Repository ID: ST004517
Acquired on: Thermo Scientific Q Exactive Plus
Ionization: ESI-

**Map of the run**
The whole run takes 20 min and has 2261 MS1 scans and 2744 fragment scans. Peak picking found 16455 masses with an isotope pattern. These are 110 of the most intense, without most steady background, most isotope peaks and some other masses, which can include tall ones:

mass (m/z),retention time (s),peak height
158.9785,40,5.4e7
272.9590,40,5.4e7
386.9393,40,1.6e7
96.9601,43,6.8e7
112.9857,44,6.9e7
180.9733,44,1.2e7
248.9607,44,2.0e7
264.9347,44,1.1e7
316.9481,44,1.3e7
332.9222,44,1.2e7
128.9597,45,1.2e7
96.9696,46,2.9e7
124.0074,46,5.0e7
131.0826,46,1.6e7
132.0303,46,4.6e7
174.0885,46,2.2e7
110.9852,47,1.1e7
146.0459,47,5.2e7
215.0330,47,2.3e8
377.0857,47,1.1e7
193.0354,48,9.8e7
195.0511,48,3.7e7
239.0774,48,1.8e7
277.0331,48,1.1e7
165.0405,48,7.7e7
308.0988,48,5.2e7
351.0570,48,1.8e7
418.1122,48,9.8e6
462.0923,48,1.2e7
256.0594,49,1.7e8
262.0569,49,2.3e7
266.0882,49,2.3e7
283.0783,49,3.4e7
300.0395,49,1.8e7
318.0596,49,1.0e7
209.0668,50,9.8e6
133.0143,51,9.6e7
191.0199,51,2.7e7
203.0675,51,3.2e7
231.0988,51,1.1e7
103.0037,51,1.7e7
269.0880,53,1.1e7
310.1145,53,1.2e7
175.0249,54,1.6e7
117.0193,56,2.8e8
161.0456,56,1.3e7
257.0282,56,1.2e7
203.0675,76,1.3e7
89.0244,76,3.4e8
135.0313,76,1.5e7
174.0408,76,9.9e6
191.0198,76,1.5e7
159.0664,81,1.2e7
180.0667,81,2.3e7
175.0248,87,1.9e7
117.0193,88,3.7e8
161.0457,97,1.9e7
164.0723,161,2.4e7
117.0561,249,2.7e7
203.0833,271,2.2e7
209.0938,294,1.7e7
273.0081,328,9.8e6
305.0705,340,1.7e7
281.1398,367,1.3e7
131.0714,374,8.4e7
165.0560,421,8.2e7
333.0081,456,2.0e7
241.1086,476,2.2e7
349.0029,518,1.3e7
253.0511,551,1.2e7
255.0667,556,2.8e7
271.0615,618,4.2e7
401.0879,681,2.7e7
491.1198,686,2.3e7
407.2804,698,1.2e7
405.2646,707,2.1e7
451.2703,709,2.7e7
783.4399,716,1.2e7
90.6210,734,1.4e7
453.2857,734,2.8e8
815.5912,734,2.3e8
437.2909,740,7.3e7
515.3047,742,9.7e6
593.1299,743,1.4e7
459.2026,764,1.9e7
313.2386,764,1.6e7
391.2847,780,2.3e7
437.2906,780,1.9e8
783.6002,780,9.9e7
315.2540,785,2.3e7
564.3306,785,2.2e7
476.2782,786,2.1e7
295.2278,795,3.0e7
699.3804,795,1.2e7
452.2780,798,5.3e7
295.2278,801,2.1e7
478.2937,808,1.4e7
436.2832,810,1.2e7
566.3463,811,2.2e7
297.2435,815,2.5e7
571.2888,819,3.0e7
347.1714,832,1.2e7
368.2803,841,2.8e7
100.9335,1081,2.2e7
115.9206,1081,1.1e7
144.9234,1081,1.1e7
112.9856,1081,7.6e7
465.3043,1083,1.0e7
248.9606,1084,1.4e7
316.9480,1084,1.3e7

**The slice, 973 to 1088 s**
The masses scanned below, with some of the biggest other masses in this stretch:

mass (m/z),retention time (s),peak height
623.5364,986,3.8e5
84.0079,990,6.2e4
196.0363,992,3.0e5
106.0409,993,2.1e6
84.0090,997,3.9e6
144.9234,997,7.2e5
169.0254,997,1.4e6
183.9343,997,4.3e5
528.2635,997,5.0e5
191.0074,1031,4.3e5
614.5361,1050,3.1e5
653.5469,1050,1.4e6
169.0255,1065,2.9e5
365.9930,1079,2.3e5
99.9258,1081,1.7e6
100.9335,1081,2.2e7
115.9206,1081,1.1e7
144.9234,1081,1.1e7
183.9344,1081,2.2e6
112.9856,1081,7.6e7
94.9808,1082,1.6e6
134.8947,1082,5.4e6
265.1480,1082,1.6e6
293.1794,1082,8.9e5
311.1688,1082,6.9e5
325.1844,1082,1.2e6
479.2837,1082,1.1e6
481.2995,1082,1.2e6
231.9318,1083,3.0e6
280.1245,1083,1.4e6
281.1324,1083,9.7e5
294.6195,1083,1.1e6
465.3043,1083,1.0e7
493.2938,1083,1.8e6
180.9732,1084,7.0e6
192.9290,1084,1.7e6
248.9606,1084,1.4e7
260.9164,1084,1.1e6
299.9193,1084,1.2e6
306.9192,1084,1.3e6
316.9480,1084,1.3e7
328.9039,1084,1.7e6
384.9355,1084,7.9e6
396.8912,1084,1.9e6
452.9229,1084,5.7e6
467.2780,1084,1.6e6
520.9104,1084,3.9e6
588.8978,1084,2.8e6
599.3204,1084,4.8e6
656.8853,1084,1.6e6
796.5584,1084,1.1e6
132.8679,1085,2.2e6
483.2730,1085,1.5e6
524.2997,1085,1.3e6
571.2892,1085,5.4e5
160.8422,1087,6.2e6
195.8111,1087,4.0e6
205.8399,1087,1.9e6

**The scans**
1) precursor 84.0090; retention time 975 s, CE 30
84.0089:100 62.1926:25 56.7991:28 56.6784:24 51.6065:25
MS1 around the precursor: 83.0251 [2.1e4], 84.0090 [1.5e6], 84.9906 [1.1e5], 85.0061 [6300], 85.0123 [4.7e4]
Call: Tentative composition C3H2NO2-. A better scan would help confirm this. Some main peaks are unassigned, so the spectrum may be mixed.

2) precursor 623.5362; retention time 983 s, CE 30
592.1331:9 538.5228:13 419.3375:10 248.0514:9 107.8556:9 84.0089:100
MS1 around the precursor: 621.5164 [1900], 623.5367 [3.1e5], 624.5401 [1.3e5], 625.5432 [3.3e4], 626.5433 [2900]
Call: Candidate ion formulas, none certain: C37H71N2O5- 0.20.

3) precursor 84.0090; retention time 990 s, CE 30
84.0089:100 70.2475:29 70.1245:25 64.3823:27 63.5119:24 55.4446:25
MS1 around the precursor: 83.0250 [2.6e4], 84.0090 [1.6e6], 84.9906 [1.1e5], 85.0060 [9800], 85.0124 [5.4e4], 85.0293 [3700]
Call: Tentative composition C3H2NO2-. A better scan would help confirm this. Some main peaks are unassigned, so the spectrum may be mixed.

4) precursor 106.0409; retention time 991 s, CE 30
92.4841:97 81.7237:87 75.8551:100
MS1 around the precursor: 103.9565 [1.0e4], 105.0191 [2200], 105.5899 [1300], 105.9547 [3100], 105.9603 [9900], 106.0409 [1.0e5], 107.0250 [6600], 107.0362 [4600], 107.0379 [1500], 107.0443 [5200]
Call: Tentative composition C5H4N3-. A better scan would help confirm this. Some main peaks are unassigned, so the spectrum may be mixed.

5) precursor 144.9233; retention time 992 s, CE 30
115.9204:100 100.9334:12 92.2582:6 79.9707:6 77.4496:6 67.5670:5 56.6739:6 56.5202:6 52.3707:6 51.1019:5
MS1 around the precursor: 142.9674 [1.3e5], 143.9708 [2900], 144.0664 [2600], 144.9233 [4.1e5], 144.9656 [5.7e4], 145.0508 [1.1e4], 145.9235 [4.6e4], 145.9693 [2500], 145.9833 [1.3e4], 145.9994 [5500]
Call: Likely inorganic or metal-containing ion. A better scan would help confirm this.

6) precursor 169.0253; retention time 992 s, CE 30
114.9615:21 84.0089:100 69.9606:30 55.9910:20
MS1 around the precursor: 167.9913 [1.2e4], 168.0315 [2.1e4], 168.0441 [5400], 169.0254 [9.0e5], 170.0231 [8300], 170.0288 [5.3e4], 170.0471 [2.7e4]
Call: The ion is C6H5N2O4-.
Peaks:
  84.0089 = C3H2NO2- loss of C3H3NO2

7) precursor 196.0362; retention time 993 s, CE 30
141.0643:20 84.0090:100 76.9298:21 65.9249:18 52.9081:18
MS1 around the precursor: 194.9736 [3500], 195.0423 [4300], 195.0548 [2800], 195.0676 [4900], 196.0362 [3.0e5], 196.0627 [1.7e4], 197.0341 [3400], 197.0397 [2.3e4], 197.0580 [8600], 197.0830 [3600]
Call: Tentative composition C7H6N3O4-.
Peaks:
  84.0090 = C3H2NO2-
Candidates for C7H7N3O4 [M-H]-, with the chance of each:
  nihydrazone, CC(=O)NN=Cc1ccc([N+](=O)[O-])o1: 0.28
  4-amino-2,6-dinitrotoluene, Cc1c([N+](=O)[O-])cc(N)cc1[N+](=O)[O-]: 0.05
  other: 0.67

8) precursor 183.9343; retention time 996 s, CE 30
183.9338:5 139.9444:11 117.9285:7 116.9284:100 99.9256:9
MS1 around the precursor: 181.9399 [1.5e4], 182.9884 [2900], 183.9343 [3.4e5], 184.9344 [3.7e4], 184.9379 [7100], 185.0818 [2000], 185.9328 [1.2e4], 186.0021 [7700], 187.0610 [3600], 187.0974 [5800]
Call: Likely inorganic or metal-containing ion.

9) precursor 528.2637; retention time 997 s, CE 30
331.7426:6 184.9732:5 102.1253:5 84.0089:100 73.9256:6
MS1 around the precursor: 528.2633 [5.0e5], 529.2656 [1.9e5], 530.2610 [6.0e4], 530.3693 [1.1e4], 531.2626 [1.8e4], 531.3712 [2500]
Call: Candidate ion formulas, none certain: C26H42NO8S- 0.14; C29H38NO8- 0.12.

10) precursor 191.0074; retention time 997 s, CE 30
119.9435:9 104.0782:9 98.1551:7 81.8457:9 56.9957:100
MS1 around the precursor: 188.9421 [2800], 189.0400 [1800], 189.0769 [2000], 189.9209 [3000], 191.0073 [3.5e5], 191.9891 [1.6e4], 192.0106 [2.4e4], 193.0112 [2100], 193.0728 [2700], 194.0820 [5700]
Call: The ion is C6H4N2NaO4-. Another ion of the same compound would help confirm this.

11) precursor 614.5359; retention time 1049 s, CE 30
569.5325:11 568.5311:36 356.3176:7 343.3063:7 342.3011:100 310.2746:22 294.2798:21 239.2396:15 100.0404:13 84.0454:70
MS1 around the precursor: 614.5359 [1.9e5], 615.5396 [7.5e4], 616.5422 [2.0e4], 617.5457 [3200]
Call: The ion is C36H72NO6-. Likely class: Sphingolipids.
Peaks:
  84.0454 = C4H6NO-
  100.0404 = C4H6NO2-
  294.2798 = C19H36NO-
  310.2746 = C19H36NO2-
  342.3011 = C20H40NO3-
  356.3176 = C21H42NO3-
  568.5311 = C35H70NO4- loss of CH2O2

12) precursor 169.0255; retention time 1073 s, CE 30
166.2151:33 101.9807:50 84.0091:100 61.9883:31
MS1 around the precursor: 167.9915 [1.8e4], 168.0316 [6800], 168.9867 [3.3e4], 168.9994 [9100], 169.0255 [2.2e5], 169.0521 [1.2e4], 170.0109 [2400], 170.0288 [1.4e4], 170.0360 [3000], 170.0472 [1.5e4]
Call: The ion is C6H5N2O4-.
Peaks:
  84.0091 = C3H2NO2- loss of C3H3NO2

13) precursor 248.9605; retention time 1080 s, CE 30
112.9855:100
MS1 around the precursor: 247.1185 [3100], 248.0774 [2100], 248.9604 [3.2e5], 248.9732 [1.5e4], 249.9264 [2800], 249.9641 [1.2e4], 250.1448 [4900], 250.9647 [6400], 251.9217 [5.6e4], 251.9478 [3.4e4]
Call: Likely inorganic or metal-containing ion.

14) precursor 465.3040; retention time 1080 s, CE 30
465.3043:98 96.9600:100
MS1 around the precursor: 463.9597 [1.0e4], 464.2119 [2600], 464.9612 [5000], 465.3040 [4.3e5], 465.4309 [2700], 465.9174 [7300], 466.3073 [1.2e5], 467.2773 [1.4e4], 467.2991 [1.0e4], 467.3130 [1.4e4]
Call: Tentatively cholesterol sulfate, CC(C)CCCC(C)C1CCC2C3CC=C4CC(OS(=O)(=O)O)CCC4(C)C3CCC12C or a related isomer (C27H46O4S, [M-H]-). Likely class: Steroids and steroid derivatives.
Peaks:
  96.9600 = HO4S-
  465.3043 = C27H45O4S- (precursor)
Candidates for C27H46O4S [M-H]-, with the chance of each:
  cholesterol sulfate, CC(C)CCCC(C)C1CCC2C3CC=C4CC(OS(=O)(=O)O)CCC4(C)C3CCC12C: 0.48
  other: 0.52

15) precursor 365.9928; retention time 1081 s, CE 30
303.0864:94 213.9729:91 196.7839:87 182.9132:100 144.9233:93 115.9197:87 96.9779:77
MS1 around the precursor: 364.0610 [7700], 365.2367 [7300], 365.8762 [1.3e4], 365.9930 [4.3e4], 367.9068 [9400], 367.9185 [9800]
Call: Likely inorganic or metal-containing ion.

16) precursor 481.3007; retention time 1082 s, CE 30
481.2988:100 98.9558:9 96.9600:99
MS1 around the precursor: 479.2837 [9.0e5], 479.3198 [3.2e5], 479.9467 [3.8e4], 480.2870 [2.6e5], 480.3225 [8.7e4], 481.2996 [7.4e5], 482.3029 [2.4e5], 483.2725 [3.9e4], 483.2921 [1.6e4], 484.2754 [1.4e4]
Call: Tentatively larsucosterol, CC(CCCC(C)(C)O)C1CCC2C3CC=C4CC(OS(=O)(=O)O)CCC4(C)C3CCC12C or a related isomer (C27H46O5S, [M-H]-). Likely class: Steroids and steroid derivatives.
Peaks:
  96.9600 = HO4S-
  481.2988 = C27H45O5S- (precursor)
Candidates for C27H46O5S [M-H]-, with the chance of each:
  larsucosterol, CC(CCCC(C)(C)O)C1CCC2C3CC=C4CC(OS(=O)(=O)O)CCC4(C)C3CCC12C: 0.23
  CC(C)CCCC(C)C1CCC2C3CC4OC45CC(OS(=O)(=O)O)CCC5(C)C3CCC12C: 0.15
  hydroxycholesterol 24-sulfate, CC(C)C(CCC(C)C1CCC2C3CC=C4CC(O)CCC4(C)C3CCC12C)OS(=O)(=O)O: 0.12
  hydroxycholesterol 3-sulfate, CC(C)C(O)CCC(C)C1CCC2C3CC=C4CC(OS(=O)(=O)O)CCC4(C)C3CCC12C: 0.06
  other: 0.44

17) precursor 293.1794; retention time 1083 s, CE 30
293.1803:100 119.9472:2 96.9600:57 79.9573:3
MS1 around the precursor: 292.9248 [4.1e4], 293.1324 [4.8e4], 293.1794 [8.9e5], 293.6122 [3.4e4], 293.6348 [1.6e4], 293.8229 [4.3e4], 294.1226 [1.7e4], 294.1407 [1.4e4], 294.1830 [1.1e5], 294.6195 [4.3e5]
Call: Likely formula C14H30O4S ([M-H]-, ion C14H29O4S-). Likely class: Organic sulfuric acids and derivatives.
Peaks:
  96.9600 = HO4S-
  293.1803 = C14H29O4S- (precursor)

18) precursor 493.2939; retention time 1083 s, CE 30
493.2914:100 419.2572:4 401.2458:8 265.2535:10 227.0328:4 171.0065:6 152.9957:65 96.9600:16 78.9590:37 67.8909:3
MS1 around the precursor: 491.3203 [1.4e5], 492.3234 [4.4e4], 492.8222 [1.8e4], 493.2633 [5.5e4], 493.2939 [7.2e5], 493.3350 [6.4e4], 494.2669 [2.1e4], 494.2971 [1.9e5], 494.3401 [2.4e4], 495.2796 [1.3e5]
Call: Tentatively the lipid LPG O-18:2 (C24H47O8P, [M-H]-).
Peaks:
  78.9590 = O3P-
  152.9957 = C3H6O5P-
  171.0065 = C3H8O6P-
  227.0328 = C6H12O7P-
  265.2535 = C18H33O-
  401.2458 = C21H38O5P- loss of C3H8O3
  419.2572 = C21H40O6P- loss of C3H6O2
  493.2914 = C24H46O8P- (precursor)

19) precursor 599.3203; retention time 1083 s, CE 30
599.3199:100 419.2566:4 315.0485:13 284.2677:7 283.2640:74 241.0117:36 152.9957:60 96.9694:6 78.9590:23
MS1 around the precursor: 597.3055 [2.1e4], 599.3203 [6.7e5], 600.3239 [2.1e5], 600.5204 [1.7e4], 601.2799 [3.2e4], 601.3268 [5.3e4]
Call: Fragments are those of a lysophosphatidylinositol. Mass fits LPI 18:0, C27H53O12P, as [M-H]-.
Peaks:
  78.9590 = O3P-
  96.9694 = H2O4P-
  152.9957 = C3H6O5P-
  241.0117 = C6H10O8P-
  283.2640 = C18H35O2-
  315.0485 = C9H16O10P-
  419.2566 = C21H40O6P-
  599.3199 = C27H52O12P- (precursor)

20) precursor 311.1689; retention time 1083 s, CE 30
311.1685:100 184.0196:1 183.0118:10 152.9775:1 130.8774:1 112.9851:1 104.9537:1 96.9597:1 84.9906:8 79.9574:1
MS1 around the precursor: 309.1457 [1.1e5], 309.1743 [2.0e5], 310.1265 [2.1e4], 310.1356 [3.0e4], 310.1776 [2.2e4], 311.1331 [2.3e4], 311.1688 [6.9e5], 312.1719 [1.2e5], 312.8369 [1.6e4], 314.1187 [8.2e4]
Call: Likely formula C17H28O3S ([M-H]-, ion C17H27O3S-). Likely class: Benzene and substituted derivatives.
Peaks:
  183.0118 = C8H7O3S-
  184.0196 = C8H8O3S-•
  311.1685 = C17H27O3S- (precursor)

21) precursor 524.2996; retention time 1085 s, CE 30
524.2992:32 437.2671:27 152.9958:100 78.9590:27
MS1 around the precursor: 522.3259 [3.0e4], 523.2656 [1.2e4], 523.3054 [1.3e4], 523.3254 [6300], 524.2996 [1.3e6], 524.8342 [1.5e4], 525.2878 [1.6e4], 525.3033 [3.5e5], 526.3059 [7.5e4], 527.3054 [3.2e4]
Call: LPS 18:0, C24H48NO9P, [M-H]- (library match). The spectrum gives chain length, not branching or attachment site. (lysophosphatidylserine).
Peaks:
  78.9590 = O3P-
  152.9958 = C3H6O5P-
  437.2671 = C21H42O7P- loss of C3H5NO2
  524.2992 = C24H47NO9P- (precursor)

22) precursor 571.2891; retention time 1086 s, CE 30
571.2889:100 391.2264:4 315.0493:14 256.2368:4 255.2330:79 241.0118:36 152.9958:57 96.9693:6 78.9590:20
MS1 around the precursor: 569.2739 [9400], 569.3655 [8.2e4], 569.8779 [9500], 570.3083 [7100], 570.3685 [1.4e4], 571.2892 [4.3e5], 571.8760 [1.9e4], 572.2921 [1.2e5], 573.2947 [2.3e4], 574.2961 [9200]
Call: Level 3: LPI 16:0 | C25H49O12P | [M-H]-. The spectrum gives chain length, not branching or attachment site.
Peaks:
  78.9590 = O3P-
  96.9693 = H2O4P-
  152.9958 = C3H6O5P-
  241.0118 = C6H10O8P-
  255.2330 = C16H31O2-
  315.0493 = C9H16O10P-
  391.2264 = C19H36O6P-
  571.2889 = C25H48O12P- (precursor)

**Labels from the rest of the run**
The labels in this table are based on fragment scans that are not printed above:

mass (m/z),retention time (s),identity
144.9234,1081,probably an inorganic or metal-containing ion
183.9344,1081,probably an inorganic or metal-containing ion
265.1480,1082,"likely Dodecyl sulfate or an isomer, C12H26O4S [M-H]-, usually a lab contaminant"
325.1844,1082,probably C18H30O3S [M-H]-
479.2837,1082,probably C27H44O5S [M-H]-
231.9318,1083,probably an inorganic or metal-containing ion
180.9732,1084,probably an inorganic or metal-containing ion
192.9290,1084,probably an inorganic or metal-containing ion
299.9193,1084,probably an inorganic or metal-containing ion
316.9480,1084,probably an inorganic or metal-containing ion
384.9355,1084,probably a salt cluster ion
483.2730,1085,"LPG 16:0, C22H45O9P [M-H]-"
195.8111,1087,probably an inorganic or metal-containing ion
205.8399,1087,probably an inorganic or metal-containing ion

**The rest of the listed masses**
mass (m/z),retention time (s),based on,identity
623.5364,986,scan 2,unlabelled
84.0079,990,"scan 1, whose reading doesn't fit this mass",unlabelled
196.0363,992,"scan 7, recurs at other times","tentatively C7H6N3O4- (perhaps background, or a peak's tail)"
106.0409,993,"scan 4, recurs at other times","tentatively C5H4N3- (the spectrum may be mixed) (perhaps background, or a peak's tail)"
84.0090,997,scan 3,tentatively C3H2NO2- (the spectrum may be mixed)
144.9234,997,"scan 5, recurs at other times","probably an inorganic or metal-containing ion (perhaps background, or a peak's tail)"
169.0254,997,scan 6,C6H5N2O4-
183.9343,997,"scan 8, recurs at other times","probably an inorganic or metal-containing ion (perhaps background, or a peak's tail)"
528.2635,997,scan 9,unlabelled
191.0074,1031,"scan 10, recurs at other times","probably C6H4N2NaO4- (perhaps background, or a peak's tail)"
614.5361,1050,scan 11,C36H72NO6-
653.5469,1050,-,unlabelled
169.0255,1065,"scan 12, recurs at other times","C6H5N2O4- (perhaps background, or a peak's tail)"
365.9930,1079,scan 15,probably an inorganic or metal-containing ion
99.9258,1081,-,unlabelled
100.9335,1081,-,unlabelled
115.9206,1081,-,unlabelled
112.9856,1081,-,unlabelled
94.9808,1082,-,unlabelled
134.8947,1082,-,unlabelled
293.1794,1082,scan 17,probably C14H30O4S [M-H]-
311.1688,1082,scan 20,probably C17H28O3S [M-H]-
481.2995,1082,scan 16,"tentatively larsucosterol or an isomer, C27H46O5S [M-H]-"
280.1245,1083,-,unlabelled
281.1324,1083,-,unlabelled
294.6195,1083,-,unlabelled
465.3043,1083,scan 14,"tentatively cholesterol sulfate or an isomer, C27H46O4S [M-H]-"
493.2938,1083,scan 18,"tentatively LPG O-18:2, C24H47O8P [M-H]-"
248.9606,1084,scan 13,probably an inorganic or metal-containing ion
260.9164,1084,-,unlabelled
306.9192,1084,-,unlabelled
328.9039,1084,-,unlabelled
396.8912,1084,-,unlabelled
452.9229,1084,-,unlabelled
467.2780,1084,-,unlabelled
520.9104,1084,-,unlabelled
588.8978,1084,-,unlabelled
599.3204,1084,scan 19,"LPI 18:0, C27H53O12P [M-H]-"
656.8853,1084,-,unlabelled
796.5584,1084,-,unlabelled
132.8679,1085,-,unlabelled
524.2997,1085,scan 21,"putatively LPS 18:0, C24H48NO9P [M-H]-"
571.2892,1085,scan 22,"LPI 16:0, C25H49O12P [M-H]-"
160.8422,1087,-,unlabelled